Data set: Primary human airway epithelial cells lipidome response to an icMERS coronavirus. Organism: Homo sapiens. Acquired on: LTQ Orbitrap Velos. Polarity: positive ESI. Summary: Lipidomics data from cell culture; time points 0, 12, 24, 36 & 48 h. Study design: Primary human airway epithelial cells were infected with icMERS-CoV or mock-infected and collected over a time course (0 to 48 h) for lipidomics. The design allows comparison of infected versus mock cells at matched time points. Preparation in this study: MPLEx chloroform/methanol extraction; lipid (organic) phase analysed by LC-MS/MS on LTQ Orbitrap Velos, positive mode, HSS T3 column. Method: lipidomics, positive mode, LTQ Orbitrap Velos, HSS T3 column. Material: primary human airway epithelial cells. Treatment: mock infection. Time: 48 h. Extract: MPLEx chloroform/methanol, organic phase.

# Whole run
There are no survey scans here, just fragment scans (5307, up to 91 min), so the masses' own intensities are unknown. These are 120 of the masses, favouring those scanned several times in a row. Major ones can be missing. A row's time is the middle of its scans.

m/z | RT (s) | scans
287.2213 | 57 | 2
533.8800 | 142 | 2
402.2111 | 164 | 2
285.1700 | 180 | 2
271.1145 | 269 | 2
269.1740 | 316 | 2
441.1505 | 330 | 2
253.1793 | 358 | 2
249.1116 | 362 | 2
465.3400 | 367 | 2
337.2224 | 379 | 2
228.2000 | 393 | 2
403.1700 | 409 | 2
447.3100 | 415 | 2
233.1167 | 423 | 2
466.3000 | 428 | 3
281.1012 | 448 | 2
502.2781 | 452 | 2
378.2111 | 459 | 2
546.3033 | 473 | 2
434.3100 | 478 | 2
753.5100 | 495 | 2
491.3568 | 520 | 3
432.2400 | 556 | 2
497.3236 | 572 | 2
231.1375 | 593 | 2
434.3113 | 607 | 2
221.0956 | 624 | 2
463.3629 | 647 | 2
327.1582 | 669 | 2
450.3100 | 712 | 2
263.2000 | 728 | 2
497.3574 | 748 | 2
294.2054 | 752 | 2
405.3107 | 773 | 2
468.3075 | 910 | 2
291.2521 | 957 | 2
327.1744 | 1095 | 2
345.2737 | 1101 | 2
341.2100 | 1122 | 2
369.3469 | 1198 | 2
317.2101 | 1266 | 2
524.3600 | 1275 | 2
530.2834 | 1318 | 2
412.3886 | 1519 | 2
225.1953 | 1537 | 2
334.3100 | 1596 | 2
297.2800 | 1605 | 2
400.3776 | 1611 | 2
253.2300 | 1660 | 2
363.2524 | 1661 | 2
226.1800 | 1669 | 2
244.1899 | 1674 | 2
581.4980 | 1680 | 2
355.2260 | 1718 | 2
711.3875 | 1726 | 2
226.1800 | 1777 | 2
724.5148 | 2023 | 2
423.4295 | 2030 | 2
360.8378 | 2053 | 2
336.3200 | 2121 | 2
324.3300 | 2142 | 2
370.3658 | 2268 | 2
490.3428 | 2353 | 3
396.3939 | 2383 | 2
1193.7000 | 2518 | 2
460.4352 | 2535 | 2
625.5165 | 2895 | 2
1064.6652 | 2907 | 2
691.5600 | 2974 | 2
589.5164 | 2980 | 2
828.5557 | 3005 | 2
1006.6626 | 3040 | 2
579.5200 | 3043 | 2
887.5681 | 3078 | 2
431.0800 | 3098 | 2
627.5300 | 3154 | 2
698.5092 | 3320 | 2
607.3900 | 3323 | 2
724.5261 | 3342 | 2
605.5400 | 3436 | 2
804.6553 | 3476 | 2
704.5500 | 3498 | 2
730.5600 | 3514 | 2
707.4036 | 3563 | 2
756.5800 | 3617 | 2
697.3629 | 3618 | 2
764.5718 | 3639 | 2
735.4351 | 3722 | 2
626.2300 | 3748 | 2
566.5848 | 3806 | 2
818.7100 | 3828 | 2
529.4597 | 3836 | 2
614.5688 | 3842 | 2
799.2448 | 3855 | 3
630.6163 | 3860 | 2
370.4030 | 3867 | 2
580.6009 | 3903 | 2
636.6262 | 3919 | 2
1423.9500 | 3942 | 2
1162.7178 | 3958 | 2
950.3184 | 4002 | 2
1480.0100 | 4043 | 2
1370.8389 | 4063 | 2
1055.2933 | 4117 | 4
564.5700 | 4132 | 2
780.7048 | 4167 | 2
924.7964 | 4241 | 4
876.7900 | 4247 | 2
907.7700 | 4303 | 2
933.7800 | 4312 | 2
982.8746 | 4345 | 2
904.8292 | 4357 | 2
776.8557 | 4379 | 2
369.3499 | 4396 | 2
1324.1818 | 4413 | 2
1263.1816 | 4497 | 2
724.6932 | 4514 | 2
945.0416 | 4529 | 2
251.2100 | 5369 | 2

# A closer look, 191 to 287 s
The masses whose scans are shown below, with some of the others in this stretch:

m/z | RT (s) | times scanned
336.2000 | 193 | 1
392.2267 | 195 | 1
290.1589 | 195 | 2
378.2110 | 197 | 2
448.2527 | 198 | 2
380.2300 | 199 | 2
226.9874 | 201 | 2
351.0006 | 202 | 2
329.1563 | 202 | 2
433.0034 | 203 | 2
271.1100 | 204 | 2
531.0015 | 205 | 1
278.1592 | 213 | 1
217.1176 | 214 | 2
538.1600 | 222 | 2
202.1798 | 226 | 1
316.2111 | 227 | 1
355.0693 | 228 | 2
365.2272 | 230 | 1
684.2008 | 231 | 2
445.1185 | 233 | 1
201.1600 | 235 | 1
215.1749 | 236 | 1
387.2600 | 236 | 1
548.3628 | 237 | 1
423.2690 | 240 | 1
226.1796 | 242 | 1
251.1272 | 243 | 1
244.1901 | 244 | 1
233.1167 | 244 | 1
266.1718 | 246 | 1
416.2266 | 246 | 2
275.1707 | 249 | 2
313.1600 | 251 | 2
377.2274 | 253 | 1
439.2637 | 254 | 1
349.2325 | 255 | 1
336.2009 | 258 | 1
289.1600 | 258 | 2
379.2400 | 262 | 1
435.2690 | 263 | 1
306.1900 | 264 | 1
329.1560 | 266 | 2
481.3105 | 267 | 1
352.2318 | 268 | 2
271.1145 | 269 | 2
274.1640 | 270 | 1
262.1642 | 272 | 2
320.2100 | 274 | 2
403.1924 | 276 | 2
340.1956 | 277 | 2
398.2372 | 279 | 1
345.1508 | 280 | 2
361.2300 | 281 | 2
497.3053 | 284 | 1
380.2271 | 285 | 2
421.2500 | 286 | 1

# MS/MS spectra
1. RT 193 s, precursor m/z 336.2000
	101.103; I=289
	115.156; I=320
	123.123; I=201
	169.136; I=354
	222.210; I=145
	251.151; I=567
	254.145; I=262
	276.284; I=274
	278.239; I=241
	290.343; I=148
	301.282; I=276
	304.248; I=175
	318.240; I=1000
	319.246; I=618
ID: Unassigned.

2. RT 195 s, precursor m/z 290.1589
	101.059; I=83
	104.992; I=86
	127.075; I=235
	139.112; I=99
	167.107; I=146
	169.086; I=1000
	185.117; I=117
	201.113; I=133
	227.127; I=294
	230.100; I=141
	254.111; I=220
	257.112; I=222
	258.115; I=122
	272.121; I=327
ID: Best ion formula, uncertain: C13H24NO6+. Estimated probability 0.64.
Peaks: 101.059 C5H9O2+ (C8H15NO4 lost) | 127.075 C7H11O2+ (C6H13NO4 lost) | 139.112 C9H15O+ (C4H9NO5 lost) | 167.107 C10H15O2+ (C3H9NO4 lost) | 169.086 C9H13O3+ (C4H11NO3 lost) | 185.117 C10H17O3+ (C3H7NO3 lost) | 201.113 C10H17O4+ (C3H7NO2 lost) | 227.127 C12H19O4+ (CH5NO2 lost)

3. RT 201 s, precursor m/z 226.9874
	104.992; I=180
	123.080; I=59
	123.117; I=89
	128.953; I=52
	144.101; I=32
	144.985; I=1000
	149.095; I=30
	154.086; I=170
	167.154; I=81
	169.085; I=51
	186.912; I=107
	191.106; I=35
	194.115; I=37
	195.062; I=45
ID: Likely salt cluster ion: C4H7O5Na4+. Estimated probability 0.97.

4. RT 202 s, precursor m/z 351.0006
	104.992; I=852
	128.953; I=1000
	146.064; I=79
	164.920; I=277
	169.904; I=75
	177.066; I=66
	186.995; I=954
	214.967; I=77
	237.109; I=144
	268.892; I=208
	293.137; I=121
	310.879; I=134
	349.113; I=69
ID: Likely salt cluster ion: C8H12O8Na5+. Estimated probability 0.79.

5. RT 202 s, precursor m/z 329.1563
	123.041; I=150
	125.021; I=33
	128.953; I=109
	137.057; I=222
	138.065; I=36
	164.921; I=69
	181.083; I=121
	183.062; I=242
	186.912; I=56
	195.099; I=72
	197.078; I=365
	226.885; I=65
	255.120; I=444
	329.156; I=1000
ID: Best ion formula, uncertain: C14H26NaO7+. A better scan would help confirm this. Estimated probability 0.70.
Peaks: 123.041 C5H8NaO2+ | 125.021 C4H6NaO3+ | 137.057 C6H10NaO2+ (C8H16O5 lost) | 181.083 C8H14NaO3+ (C6H12O4 lost) | 183.062 C7H12NaO4+ (C7H14O3 lost) | 195.099 C9H16NaO3+ (C5H10O4 lost) | 197.078 C8H14NaO4+ (C6H12O3 lost) | 255.120 C11H20NaO5+ (C3H6O2 lost) | 329.156 C14H26NaO7+ (precursor)

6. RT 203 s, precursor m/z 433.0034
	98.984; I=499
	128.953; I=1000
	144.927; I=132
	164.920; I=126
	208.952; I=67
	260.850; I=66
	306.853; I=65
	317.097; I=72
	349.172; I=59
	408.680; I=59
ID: Reads as inorganic or metal-containing ion. Estimated probability 0.65.

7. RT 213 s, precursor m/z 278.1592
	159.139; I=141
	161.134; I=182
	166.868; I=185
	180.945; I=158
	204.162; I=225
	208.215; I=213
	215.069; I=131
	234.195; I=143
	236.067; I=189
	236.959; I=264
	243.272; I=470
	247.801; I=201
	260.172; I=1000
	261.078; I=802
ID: Best ion formula, uncertain: C12H24NO6+. This ion alone may not settle the call. Some main peaks are unassigned, so the spectrum may be mixed.

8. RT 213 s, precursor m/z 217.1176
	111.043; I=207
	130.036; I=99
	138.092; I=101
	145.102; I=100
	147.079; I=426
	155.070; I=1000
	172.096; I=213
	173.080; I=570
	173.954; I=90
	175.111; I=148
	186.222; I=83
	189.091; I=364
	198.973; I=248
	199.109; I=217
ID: Best ion formula, uncertain: C9H17N2O4+. Estimated probability 0.51.
Peaks: 111.043 C6H7O2+ (C3H10N2O2 lost) | 138.092 C8H12NO+ (CH5NO3 lost) | 155.070 C8H11O3+ (CH6N2O lost) | 172.096 C8H14NO3+ (CH3NO lost) | 173.080 C8H13O4+ (CH4N2 lost)

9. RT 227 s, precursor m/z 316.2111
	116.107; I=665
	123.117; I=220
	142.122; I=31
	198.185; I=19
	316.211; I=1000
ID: Ion C16H30NO5+, likely [M+H]+ of C16H29NO5; structure open. Estimated probability 0.99.
Candidates for C16H29NO5 [M+H]+, with the chance of each: CCCON1C(C)(C)CC(OC(=O)CCC(=O)O)CC1(C)C (0.07) | COCCN1C(C)(C)CC(OC(=O)CCC(=O)O)CC1(C)C (in silico) (0.06) | none of these (0.87)
Peaks: 116.107 C6H14NO+ | 123.117 C9H15+ (C7H15NO5 lost) | 142.122 C8H16NO+ (C8H14O4 lost) | 316.211 C16H30NO5+ (precursor)

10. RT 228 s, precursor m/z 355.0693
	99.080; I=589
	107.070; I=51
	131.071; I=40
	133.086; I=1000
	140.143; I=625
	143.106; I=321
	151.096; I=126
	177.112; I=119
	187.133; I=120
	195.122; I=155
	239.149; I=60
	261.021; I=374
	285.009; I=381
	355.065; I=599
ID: Reads as siloxane background ion. A better scan would help confirm this. Estimated probability 0.93.

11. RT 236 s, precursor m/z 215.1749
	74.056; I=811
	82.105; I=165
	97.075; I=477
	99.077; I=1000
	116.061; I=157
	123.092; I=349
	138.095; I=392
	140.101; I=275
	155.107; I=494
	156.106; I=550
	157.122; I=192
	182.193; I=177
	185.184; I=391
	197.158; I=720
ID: Small ions: 157.122 C9H17O2+, 155.107 C9H15O2+.

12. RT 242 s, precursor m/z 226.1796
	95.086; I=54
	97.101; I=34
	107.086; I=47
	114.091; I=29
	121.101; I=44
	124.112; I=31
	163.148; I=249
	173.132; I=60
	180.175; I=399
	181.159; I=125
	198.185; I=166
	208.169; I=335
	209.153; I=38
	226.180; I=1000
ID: Composition C13H24NO2+; not identified further. Estimated probability 1.00.
Peaks: 95.086 C7H11+ (C6H13NO2 lost) | 97.101 C7H13+ (C6H11NO2 lost) | 107.086 C8H11+ (C5H13NO2 lost) | 114.091 C6H12NO+ (C7H12O lost) | 121.101 C9H13+ (C4H11NO2 lost) | 124.112 C8H14N+ (C5H10O2 lost) | 163.148 C12H19+ (CH5NO2 lost) | 173.132 C13H17+ (2 H2O + NH3 lost) | 180.175 C12H22N+ (CH2O2 lost) | 181.159 C12H21O+ (CH3NO lost) | 198.185 C12H24NO+ (CO lost) | 208.169 C13H22NO+ (H2O lost) | 209.153 C13H21O2+ (NH3 lost) | 226.180 C13H24NO2+ (precursor)

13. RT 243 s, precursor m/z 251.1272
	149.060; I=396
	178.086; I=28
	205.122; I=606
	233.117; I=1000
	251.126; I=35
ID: Ion C14H19O4+, likely [M+H]+ of C14H18O4; structure open. Estimated probability 0.99. Likely class: Organooxygen compounds.
Candidates for C14H18O4 [M+H]+, with the chance of each: 5-(4-ethoxyphenyl)-3-methyl-5-oxopentanoic acid, CCOc1ccc(C(=O)CC(C)CC(=O)O)cc1 (0.22) | 6-(4-ethoxyphenyl)-6-oxohexanoic acid, CCOc1ccc(C(=O)CCCCC(=O)O)cc1 (0.17) | none of these (0.61)
Peaks: 149.060 C9H9O2+ (C5H10O2 lost) | 205.122 C13H17O2+ (CH2O2 lost) | 233.117 C14H17O3+ (H2O lost) | 251.126 C14H19O4+ (precursor)

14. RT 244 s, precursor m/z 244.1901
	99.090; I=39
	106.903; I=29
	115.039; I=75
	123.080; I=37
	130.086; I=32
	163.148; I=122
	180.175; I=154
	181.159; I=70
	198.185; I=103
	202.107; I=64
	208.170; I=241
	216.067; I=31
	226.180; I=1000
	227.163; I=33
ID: Ion C13H26NO3+, likely [M+H]+ of C13H25NO3; structure open. Estimated probability 0.96.
Candidates for C13H25NO3 [M+H]+, with the chance of each: 13-amino-13-oxotridecanoic acid, NC(=O)CCCCCCCCCCCC(=O)O (in silico) (0.08) | N-Undecanoylglycine, CCCCCCCCCCC(=O)NCC(=O)O (0.05) | NCCCC(=O)CCCCCCCCC(=O)O (in silico) (0.04) | none of these (0.83)
Peaks: 115.039 C5H7O3+ (C8H19N lost) | 163.148 C12H19+ | 180.175 C12H22N+ (CH2O2 + H2O lost) | 181.159 C12H21O+ (CH5NO2 lost) | 198.185 C12H24NO+ (CH2O2 lost) | 208.170 C13H22NO+ (2 H2O lost) | 226.180 C13H24NO2+ (H2O lost)

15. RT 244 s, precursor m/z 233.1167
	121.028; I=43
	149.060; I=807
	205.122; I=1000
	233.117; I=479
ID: Appears at about the same time as scan 13, and the two masses fit one molecule, C14H18O4, as [M+H]+ there and [M+H-H2O]+ here. The ion is then C14H17O3+.
Peaks: 121.028 C7H5O2+ (C7H12O lost) | 149.060 C9H9O2+ (C5H8O lost) | 205.122 C13H17O2+ (CO lost) | 233.117 C14H17O3+ (precursor)

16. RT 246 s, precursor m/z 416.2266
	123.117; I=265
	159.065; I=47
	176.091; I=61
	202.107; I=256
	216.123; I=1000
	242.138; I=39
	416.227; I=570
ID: Ion C20H34NO8+, likely [M+H]+ of C20H33NO8; structure open. Estimated probability 0.79.
Candidates for C20H33NO8 [M+H]+, with the chance of each: COC(=O)CCC(=O)OCCN1C(C)(C)CC(OC(=O)CCC(=O)O)CC1(C)C (in silico) (0.13) | none of these (0.87)
Peaks: 123.117 C9H15+ | 159.065 C7H11O4+ | 176.091 C7H14NO4+ | 202.107 C9H16NO4+ | 216.123 C10H18NO4+ | 416.227 C20H34NO8+ (precursor)

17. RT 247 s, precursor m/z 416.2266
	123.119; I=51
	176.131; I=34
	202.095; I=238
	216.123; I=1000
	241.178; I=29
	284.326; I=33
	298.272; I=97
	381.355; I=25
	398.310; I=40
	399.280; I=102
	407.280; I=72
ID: Ion C20H34NO8+, likely [M+H]+ of C20H33NO8; structure open. A better scan would help confirm this. Estimated probability 0.76.
Candidates for C20H33NO8 [M+H]+, with the chance of each: COC(=O)CCC(=O)OCCN1C(C)(C)CC(OC(=O)CCC(=O)O)CC1(C)C (in silico) (0.10) | none of these (0.90)
Peaks: 216.123 C10H18NO4+

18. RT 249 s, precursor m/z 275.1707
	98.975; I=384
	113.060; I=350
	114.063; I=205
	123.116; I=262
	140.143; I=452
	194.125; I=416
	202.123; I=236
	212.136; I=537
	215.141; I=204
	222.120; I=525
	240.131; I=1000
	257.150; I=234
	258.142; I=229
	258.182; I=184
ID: Small ions: 140.143 C9H18N+, 123.116 C9H15+.

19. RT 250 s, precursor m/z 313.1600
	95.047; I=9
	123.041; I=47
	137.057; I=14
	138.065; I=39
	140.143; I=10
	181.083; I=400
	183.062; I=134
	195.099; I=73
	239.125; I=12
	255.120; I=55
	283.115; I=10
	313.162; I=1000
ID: Ion C14H26NaO6+, likely [M+Na]+ of C14H26O6; structure open. Estimated probability 0.88.
Peaks: 123.041 C5H8NaO2+ (C9H18O4 lost) | 181.083 C8H14NaO3+ (C6H12O3 lost) | 183.062 C7H12NaO4+ (C7H14O2 lost) | 195.099 C9H16NaO3+ (C5H10O3 lost) | 255.120 C11H20NaO5+ (C3H6O lost) | 313.162 C14H26NaO6+ (precursor)

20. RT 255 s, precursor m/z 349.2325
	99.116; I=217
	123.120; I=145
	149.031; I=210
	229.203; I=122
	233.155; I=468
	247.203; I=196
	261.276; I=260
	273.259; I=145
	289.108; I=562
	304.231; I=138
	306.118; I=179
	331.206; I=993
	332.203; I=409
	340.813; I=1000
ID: Small ions: 99.116 C7H15+.

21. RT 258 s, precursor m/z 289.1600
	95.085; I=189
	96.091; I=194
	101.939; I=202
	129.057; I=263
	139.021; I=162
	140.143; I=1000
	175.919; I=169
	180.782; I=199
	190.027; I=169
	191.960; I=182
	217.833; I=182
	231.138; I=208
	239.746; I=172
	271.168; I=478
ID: Small ions: 95.085 C7H11+.

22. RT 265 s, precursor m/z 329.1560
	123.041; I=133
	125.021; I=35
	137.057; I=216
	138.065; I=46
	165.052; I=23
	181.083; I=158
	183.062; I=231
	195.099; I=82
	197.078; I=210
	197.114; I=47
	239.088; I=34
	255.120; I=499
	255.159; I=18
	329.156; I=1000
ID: Formula candidates: C14H26NaO7+ 0.13.

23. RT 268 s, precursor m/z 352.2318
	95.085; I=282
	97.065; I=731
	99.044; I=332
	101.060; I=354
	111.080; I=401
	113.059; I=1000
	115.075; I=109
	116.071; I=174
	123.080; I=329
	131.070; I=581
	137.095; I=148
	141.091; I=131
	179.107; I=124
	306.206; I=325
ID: Ion C16H34NO7+, likely [M+NH4]+ of C16H30O7; structure open. Estimated probability 0.84.
Peaks: 95.085 C7H11+ | 97.065 C6H9O+ | 99.044 C5H7O2+ | 101.060 C5H9O2+ | 111.080 C7H11O+ | 113.059 C6H9O2+ | 115.075 C6H11O2+ | 123.080 C8H11O+ | 131.070 C6H11O3+ | 137.095 C9H13O+ | 141.091 C8H13O2+ | 179.107 C11H15O2+

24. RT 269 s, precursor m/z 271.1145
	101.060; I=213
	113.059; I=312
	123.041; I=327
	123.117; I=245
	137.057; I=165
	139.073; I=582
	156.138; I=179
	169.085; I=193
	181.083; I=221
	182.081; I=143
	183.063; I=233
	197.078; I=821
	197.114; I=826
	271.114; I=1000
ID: Best ion formula, uncertain: C11H20NaO6+. The call may need more than this one scan. Estimated probability 0.63.
Peaks: 101.060 C5H9O2+ (C6H11NaO4 lost) | 113.059 C6H9O2+ (C5H11NaO4 lost) | 123.041 C5H8NaO2+ (C6H12O4 lost) | 123.117 C9H15+ (C2H5NaO6 lost) | 137.057 C6H10NaO2+ (C5H10O4 lost) | 139.073 C6H12NaO2+ (C5H8O4 lost) | 169.085 C9H13O3+ | 181.083 C8H14NaO3+ (C3H6O3 lost) | 183.063 C7H12NaO4+ (C4H8O2 lost) | 197.078 C8H14NaO4+ (C3H6O2 lost) | 197.114 C9H18NaO3+ (C2H2O3 lost) | 271.114 C11H20NaO6+ (precursor)

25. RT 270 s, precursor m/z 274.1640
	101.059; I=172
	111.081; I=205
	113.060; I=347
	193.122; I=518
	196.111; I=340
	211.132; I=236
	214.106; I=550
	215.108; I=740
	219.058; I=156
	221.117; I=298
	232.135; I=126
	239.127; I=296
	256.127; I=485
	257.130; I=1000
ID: Composition C13H24NO5+; not identified further. A better scan would help confirm this.

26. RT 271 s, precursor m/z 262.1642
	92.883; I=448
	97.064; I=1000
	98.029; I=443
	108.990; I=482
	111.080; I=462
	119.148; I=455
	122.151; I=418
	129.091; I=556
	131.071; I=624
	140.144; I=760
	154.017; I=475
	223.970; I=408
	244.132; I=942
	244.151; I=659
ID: Best ion formula, uncertain: C12H24NO5+.

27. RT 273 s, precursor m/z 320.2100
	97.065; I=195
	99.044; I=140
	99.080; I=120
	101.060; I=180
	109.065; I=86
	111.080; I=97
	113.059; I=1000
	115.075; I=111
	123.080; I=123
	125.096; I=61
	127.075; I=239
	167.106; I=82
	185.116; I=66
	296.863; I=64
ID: Small ions: 127.075 C7H11O2+, 125.096 C8H13O+, 109.065 C7H9O+, 101.060 C5H9O2+, 99.044 C5H7O2+, 97.065 C6H9O+.

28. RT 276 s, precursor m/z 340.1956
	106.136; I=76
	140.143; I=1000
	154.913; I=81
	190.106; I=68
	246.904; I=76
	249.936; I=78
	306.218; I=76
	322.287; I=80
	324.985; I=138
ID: Best ion formula, uncertain: C14H30NO8+. This ion alone may not settle the call. Estimated probability 0.76.

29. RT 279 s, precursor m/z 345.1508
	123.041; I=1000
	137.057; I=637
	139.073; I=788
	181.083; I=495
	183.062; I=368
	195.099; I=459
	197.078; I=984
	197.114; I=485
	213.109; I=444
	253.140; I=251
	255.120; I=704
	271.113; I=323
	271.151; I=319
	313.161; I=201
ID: Ion C14H26NaO8+, likely [M+Na]+ of C14H26O8; structure open. Estimated probability 0.77.
Peaks: 123.041 C5H8NaO2+ | 137.057 C6H10NaO2+ | 139.073 C6H12NaO2+ | 181.083 C8H14NaO3+ (C6H12O5 lost) | 183.062 C7H12NaO4+ (C7H14O4 lost) | 195.099 C9H16NaO3+ (C5H10O5 lost) | 197.078 C8H14NaO4+ (C6H12O4 lost) | 197.114 C9H18NaO3+ (C5H8O5 lost) | 213.109 C9H18NaO4+ (C5H8O4 lost) | 253.140 C12H22NaO4+ (C2H4O4 lost) | 255.120 C11H20NaO5+ (C3H6O3 lost) | 271.113 C11H20NaO6+ (C3H6O2 lost) | 271.151 C12H24NaO5+ (C2H2O3 lost)

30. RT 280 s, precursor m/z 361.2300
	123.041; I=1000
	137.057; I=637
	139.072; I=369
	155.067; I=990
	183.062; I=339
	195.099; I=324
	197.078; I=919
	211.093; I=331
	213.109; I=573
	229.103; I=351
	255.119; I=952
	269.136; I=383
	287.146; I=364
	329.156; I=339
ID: Unassigned.

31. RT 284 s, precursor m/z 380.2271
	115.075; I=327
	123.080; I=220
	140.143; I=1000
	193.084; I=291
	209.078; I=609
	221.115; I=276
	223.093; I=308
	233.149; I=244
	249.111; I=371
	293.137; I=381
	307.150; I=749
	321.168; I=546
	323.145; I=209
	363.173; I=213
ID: Small ions: 140.143 C9H18N+, 115.075 C6H11O2+.

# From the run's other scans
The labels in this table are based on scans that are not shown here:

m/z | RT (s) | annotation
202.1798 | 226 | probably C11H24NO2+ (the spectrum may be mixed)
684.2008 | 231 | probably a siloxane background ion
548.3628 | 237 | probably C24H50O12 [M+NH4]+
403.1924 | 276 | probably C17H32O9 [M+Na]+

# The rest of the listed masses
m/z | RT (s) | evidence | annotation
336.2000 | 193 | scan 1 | not assigned
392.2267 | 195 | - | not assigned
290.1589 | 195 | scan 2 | tentatively C13H24NO6+
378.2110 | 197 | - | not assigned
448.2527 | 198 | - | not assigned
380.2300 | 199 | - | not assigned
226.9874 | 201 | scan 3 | probably a salt cluster ion
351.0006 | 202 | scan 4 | probably a salt cluster ion
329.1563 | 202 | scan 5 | tentatively C14H26NaO7+
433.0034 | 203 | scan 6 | probably an inorganic or metal-containing ion
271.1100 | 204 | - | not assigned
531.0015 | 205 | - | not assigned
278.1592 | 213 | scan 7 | tentatively C12H24NO6+ (the spectrum may be mixed)
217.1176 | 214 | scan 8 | tentatively C9H17N2O4+
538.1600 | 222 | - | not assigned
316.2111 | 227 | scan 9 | probably C16H29NO5 [M+H]+
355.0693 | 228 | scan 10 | probably a siloxane background ion
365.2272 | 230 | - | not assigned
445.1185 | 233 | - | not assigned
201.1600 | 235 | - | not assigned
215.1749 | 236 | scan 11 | not assigned
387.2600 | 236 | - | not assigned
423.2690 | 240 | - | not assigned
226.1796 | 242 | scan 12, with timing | probably [M+H-H2O]+ of the molecule that gives 244.1901 (C13H25NO3)
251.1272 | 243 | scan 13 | probably C14H18O4 [M+H]+
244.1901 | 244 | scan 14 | probably C13H25NO3 [M+H]+
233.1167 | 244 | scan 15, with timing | probably [M+H-H2O]+ of the molecule that gives 251.1272 (C14H18O4)
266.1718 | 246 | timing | probably [M+Na]+ of the molecule that gives 244.1901 (C13H25NO3)
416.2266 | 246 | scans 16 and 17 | probably C20H33NO8 [M+H]+
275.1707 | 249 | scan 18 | not assigned
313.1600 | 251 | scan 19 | probably C14H26O6 [M+Na]+
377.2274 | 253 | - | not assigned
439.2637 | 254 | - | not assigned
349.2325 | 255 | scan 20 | not assigned
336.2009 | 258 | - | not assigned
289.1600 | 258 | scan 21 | not assigned
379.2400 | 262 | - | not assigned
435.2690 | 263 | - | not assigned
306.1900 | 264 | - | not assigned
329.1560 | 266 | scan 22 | not assigned
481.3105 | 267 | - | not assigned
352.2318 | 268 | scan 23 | probably C16H30O7 [M+NH4]+
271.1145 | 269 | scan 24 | tentatively C11H20NaO6+
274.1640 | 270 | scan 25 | probably C13H24NO5+
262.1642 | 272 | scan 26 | tentatively C12H24NO5+
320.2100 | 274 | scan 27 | not assigned
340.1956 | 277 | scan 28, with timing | probably [M+NH4]+ of the molecule that gives 345.1508 (C14H26O8)
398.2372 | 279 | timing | probably [M+NH4]+ of the molecule that gives 403.1924 (C17H32O9)
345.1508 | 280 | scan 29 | probably C14H26O8 [M+Na]+
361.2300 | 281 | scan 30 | not assigned
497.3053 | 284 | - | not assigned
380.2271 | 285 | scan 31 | not assigned
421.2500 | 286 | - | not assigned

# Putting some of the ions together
- At 243 s, 2 masses probably come from one molecule, C14H18O4: 251.1272 [M+H]+ and 233.1167 [M+H-H2O]+.
- At 244 s, 3 masses probably come from one molecule, C13H25NO3: 244.1901 [M+H]+, 266.1718 [M+Na]+ and 226.1796 [M+H-H2O]+.
- At 276 s, 2 masses probably come from one molecule, C17H32O9: 403.1924 [M+Na]+ and 398.2372 [M+NH4]+.
- At 280 s, 2 masses probably come from one molecule, C14H26O8: 345.1508 [M+Na]+ and 340.1956 [M+NH4]+.